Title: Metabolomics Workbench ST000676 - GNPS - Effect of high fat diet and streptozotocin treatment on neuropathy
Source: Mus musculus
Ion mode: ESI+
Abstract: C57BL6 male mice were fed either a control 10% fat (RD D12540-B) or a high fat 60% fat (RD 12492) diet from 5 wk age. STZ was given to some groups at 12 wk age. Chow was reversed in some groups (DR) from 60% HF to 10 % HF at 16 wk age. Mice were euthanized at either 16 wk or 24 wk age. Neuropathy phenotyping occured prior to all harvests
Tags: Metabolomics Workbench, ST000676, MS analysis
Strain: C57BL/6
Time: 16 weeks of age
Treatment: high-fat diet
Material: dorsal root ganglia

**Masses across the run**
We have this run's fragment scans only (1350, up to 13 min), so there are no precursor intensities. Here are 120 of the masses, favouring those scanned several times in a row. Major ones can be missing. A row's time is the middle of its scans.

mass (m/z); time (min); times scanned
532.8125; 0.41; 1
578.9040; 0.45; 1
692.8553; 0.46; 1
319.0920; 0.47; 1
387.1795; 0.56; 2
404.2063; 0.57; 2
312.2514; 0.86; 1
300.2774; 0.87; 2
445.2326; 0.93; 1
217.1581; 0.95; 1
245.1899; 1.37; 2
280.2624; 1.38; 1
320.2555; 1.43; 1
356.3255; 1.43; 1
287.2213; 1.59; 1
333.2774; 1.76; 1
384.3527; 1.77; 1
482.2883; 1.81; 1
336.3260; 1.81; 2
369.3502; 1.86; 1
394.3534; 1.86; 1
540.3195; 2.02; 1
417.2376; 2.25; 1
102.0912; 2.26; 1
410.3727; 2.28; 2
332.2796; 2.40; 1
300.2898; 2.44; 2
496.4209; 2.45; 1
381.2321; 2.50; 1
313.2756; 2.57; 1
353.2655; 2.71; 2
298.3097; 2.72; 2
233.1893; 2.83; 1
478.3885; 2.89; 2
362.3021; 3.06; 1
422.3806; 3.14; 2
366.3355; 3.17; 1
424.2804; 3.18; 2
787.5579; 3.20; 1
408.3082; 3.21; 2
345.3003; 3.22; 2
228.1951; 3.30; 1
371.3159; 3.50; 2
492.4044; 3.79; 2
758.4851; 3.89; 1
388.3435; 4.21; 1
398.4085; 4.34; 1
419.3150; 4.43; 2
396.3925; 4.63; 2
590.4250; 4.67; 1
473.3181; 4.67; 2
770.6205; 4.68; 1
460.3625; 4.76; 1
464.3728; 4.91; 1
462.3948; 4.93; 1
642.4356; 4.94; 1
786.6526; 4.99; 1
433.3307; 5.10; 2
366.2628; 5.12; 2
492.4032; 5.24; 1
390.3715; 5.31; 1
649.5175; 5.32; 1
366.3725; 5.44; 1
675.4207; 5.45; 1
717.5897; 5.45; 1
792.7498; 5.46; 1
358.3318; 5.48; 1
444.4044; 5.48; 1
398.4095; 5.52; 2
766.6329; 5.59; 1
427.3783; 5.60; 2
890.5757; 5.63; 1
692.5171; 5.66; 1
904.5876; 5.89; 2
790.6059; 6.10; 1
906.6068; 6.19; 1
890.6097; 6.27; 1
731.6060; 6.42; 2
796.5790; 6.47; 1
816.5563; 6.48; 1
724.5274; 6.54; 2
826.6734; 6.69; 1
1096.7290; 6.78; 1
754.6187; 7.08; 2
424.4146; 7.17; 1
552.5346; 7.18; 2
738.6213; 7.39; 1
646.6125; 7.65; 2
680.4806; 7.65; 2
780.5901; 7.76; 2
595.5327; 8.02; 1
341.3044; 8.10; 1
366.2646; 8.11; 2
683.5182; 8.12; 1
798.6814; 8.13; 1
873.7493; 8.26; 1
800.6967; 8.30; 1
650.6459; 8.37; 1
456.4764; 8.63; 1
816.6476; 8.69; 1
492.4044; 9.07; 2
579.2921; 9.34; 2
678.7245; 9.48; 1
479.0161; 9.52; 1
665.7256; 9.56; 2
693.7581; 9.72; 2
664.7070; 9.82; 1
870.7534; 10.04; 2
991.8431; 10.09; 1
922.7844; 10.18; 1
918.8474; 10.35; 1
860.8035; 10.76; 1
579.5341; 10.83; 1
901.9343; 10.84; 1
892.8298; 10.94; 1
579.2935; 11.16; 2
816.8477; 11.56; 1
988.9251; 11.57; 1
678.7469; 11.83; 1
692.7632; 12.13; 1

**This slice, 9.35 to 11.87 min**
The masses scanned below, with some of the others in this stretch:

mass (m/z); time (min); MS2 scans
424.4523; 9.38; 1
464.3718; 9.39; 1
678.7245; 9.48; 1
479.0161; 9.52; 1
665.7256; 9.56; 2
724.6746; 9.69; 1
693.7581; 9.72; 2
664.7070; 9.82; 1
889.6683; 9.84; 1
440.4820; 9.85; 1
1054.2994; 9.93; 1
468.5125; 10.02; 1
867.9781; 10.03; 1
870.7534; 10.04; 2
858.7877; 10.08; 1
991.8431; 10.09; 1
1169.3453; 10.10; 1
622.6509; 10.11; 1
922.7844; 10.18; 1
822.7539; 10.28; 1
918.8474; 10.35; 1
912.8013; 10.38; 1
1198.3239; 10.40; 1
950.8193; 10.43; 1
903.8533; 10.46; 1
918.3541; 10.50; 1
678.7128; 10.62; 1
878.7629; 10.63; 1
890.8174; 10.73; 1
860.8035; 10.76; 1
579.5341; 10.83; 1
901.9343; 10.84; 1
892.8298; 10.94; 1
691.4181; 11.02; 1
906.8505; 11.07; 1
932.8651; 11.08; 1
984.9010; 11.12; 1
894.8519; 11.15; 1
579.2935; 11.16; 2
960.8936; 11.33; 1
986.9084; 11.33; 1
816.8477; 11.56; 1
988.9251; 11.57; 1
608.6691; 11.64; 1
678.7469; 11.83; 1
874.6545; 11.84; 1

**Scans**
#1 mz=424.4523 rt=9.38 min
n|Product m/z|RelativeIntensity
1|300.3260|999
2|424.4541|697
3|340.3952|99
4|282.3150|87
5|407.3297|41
Ion formula probably C28H58NO+. Estimated probability 0.70.
Peaks: 424.4541 = C28H58NO+ precursor | 300.3260 = C19H42NO+ | 282.3150 = C19H40N+

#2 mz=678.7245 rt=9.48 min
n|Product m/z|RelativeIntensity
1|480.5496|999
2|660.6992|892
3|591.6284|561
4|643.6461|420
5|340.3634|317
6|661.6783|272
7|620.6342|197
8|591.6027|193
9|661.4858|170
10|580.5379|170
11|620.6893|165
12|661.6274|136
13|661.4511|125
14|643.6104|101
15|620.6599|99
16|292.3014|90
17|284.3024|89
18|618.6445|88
Likely inorganic or metal-containing ion. Estimated probability 0.65.

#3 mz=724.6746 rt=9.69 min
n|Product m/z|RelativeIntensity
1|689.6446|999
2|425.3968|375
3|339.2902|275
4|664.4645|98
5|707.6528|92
Ion formula probably C45H88NO5+. What was isolated is the M+2 isotope of that ion.

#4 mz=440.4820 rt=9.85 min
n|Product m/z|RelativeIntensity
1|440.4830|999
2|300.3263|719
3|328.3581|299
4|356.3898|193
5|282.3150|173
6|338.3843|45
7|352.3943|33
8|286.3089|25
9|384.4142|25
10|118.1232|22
The ion is C29H62NO+. A better scan would help confirm this. Estimated probability 0.96.
Peaks: 440.4830 = C29H62NO+ precursor | 356.3898 = C23H50NO+ (loss of C6H12) | 352.3943 = C24H50N+ (loss of C5H12O) | 328.3581 = C21H46NO+ | 300.3263 = C19H42NO+ | 282.3150 = C19H40N+

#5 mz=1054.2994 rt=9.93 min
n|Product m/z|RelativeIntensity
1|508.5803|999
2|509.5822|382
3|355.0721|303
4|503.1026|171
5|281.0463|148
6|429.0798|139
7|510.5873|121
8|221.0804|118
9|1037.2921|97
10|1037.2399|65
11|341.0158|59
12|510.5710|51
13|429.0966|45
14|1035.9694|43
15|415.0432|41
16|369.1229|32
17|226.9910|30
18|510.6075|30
Likely siloxane background ion. Estimated probability 0.95.

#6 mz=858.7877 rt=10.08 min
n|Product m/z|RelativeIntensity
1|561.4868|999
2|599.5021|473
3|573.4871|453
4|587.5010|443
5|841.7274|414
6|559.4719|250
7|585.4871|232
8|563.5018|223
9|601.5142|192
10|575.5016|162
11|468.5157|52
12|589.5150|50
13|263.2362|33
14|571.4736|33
Level 4: C55H100O5 | [M+NH4]+.
Peaks: 589.5150 = C38H69O4+ | 587.5010 = C38H67O4+ | 575.5016 = C37H67O4+ | 573.4871 = C37H65O4+ | 563.5018 = C36H67O4+ | 561.4868 = C36H65O4+ | 559.4719 = C36H63O4+

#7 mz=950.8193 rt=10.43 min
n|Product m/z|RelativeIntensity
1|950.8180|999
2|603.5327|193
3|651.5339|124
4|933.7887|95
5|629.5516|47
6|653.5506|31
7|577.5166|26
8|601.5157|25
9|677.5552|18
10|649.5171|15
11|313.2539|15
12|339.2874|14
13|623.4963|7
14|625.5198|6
The ion is C61H108NO6+. Estimated probability 1.00.
Peaks: 950.8180 = C61H108NO6+ precursor | 933.7887 = C61H105O6+ (loss of NH3) | 653.5506 = C43H73O4+ | 651.5339 = C43H71O4+ | 649.5171 = C43H69O4+ | 603.5327 = C39H71O4+ | 601.5157 = C39H69O4+ | 577.5166 = C37H69O4+ | 339.2874 = C21H39O3+

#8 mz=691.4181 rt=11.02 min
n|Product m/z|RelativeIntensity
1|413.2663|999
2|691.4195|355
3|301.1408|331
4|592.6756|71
The ion is C40H60NaO8+. Estimated probability 0.90.
Peaks: 691.4195 = C40H60NaO8+ precursor | 301.1408 = C16H22NaO4+

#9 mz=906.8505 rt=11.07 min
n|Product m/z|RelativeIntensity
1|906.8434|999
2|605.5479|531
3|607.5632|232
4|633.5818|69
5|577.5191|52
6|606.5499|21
[M+NH4]+ of TG 54:1, C57H108O6 (rule-based lipid annotation).
Peaks: 906.8434 = C57H112NO6+ precursor | 633.5818 = C41H77O4+ | 607.5632 = C39H75O4+ | 605.5479 = C39H73O4+ | 577.5191 = C37H69O4+

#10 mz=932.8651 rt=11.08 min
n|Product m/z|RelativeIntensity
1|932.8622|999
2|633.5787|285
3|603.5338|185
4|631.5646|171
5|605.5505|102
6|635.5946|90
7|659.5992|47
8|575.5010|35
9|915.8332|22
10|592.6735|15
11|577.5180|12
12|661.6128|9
[M+NH4]+ of TG 56:2, C59H110O6 (rule-based lipid annotation).
Peaks: 932.8622 = C59H114NO6+ precursor | 915.8332 = C59H111O6+ (loss of NH3) | 659.5992 = C43H79O4+ | 635.5946 = C41H79O4+ | 633.5787 = C41H77O4+ | 631.5646 = C41H75O4+ | 605.5505 = C39H73O4+ | 603.5338 = C39H71O4+ | 592.6735 = C41H86N+ | 577.5180 = C37H69O4+ | 575.5010 = C37H67O4+

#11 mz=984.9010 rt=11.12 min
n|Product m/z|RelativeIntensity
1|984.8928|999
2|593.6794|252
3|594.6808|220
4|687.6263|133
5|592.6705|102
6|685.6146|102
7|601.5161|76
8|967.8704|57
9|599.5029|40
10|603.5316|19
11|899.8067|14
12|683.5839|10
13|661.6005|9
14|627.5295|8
Level 3: TG 60:4 | C63H114O6 | [M+NH4]+.
Peaks: 984.8928 = C63H118NO6+ precursor | 967.8704 = C63H115O6+ (loss of NH3) | 899.8067 = C58H107O6+ (loss of C5H11N) | 687.6263 = C45H83O4+ | 685.6146 = C45H81O4+ | 603.5316 = C39H71O4+ | 601.5161 = C39H69O4+ | 599.5029 = C39H67O4+

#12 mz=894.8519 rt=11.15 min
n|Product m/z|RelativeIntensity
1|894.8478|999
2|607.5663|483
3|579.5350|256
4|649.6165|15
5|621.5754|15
[M+NH4]+ of TG 53:0, C56H108O6 (rule-based lipid annotation). Sum composition; the individual chains are not resolved.
Peaks: 894.8478 = C56H112NO6+ precursor | 607.5663 = C39H75O4+ | 579.5350 = C37H71O4+

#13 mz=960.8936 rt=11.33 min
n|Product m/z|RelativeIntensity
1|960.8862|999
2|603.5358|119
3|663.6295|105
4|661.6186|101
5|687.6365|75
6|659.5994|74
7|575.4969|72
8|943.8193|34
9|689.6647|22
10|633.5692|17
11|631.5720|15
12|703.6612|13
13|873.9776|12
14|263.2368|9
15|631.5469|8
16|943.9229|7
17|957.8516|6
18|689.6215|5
Precursor ion composition C61H118NO6+; no structure assigned.
Peaks: 960.8862 = C61H118NO6+ precursor | 703.6612 = C46H87O4+ | 663.6295 = C43H83O4+ | 659.5994 = C43H79O4+ | 633.5692 = C40H75NO4+• | 603.5358 = C39H71O4+ | 263.2368 = C18H31O+

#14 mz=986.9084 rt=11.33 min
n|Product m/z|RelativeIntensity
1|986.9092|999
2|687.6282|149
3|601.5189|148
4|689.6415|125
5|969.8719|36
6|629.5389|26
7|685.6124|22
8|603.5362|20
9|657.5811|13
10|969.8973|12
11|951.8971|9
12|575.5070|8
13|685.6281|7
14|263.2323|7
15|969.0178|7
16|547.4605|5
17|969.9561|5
The ion is C63H120NO6+. Estimated probability 1.00.
Peaks: 986.9092 = C63H120NO6+ precursor | 689.6415 = C45H85O4+ | 687.6282 = C45H83O4+ | 685.6124 = C45H81O4+ | 657.5811 = C43H77O4+ | 629.5389 = C40H71NO4+• | 603.5362 = C39H71O4+ | 601.5189 = C39H69O4+

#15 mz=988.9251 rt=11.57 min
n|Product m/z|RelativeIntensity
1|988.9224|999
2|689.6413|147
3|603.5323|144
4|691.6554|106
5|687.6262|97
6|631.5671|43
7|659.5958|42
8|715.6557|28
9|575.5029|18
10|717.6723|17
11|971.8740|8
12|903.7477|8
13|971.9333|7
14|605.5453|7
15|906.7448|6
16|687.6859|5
Lipid: TG 60:2 (C63H118O6, [M+NH4]+).
Peaks: 988.9224 = C63H122NO6+ precursor | 717.6723 = C47H89O4+ | 715.6557 = C47H87O4+ | 691.6554 = C45H87O4+ | 689.6413 = C45H85O4+ | 687.6262 = C45H83O4+ | 659.5958 = C43H79O4+ | 631.5671 = C41H75O4+ | 603.5323 = C39H71O4+ | 575.5029 = C37H67O4+

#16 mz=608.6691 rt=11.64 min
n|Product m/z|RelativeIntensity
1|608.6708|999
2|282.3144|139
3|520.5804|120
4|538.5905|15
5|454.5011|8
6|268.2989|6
The ion is C41H86NO+. Estimated probability 0.98.
Peaks: 608.6708 = C41H86NO+ precursor | 538.5905 = C36H76NO+ (loss of C5H10) | 520.5804 = C36H74N+ (loss of C5H12O) | 282.3144 = C19H40N+ | 268.2989 = C18H38N+

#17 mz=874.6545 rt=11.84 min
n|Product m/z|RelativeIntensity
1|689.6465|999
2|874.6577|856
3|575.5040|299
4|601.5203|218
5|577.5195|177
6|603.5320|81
[M+H]+ of PS 42:1, C48H92NO10P (rule-based lipid annotation). Sum composition; the individual chains are not resolved.
Peaks: 874.6577 = C48H93NO10P+ precursor | 689.6465 = C45H85O4+ | 603.5320 = C39H71O4+ | 601.5203 = C39H69O4+ | 577.5195 = C37H69O4+ | 575.5040 = C37H67O4+

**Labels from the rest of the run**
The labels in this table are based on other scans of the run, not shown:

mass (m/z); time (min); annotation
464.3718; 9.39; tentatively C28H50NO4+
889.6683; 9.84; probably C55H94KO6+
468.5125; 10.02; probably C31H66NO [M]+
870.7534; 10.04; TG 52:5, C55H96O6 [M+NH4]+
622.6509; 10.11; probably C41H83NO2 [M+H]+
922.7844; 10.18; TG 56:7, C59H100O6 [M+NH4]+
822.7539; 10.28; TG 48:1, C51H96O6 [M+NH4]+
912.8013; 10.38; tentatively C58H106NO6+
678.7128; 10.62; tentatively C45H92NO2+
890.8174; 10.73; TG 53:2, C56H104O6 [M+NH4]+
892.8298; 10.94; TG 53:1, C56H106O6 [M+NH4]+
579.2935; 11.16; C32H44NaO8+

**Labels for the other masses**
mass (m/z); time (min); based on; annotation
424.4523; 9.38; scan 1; tentatively C28H58NO+
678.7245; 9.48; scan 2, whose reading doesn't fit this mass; unknown
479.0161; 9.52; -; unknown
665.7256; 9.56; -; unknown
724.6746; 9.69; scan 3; perhaps an isotope peak of C45H88NO5+
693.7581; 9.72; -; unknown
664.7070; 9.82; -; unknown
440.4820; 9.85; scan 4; probably C29H62NO+
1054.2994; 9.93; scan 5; probably a siloxane background ion
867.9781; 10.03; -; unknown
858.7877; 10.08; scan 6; probably C55H100O5 [M+NH4]+
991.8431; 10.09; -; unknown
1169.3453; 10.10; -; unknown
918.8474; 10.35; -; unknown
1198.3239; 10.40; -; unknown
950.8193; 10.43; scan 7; C61H108NO6+
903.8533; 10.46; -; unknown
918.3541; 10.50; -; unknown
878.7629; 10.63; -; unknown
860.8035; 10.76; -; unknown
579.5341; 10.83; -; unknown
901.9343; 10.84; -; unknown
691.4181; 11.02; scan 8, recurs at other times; C40H60NaO8+ (perhaps background, or a peak's tail)
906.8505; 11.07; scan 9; TG 54:1, C57H108O6 [M+NH4]+
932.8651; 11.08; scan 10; TG 56:2, C59H110O6 [M+NH4]+
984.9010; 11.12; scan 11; TG 60:4, C63H114O6 [M+NH4]+
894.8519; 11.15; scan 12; TG 53:0, C56H108O6 [M+NH4]+
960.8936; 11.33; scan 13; C61H118NO6+
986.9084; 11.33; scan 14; C63H120NO6+
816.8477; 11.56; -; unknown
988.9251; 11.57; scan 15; TG 60:2, C63H118O6 [M+NH4]+
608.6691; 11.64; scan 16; C41H86NO+
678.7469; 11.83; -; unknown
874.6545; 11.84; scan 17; PS 42:1, C48H92NO10P [M+H]+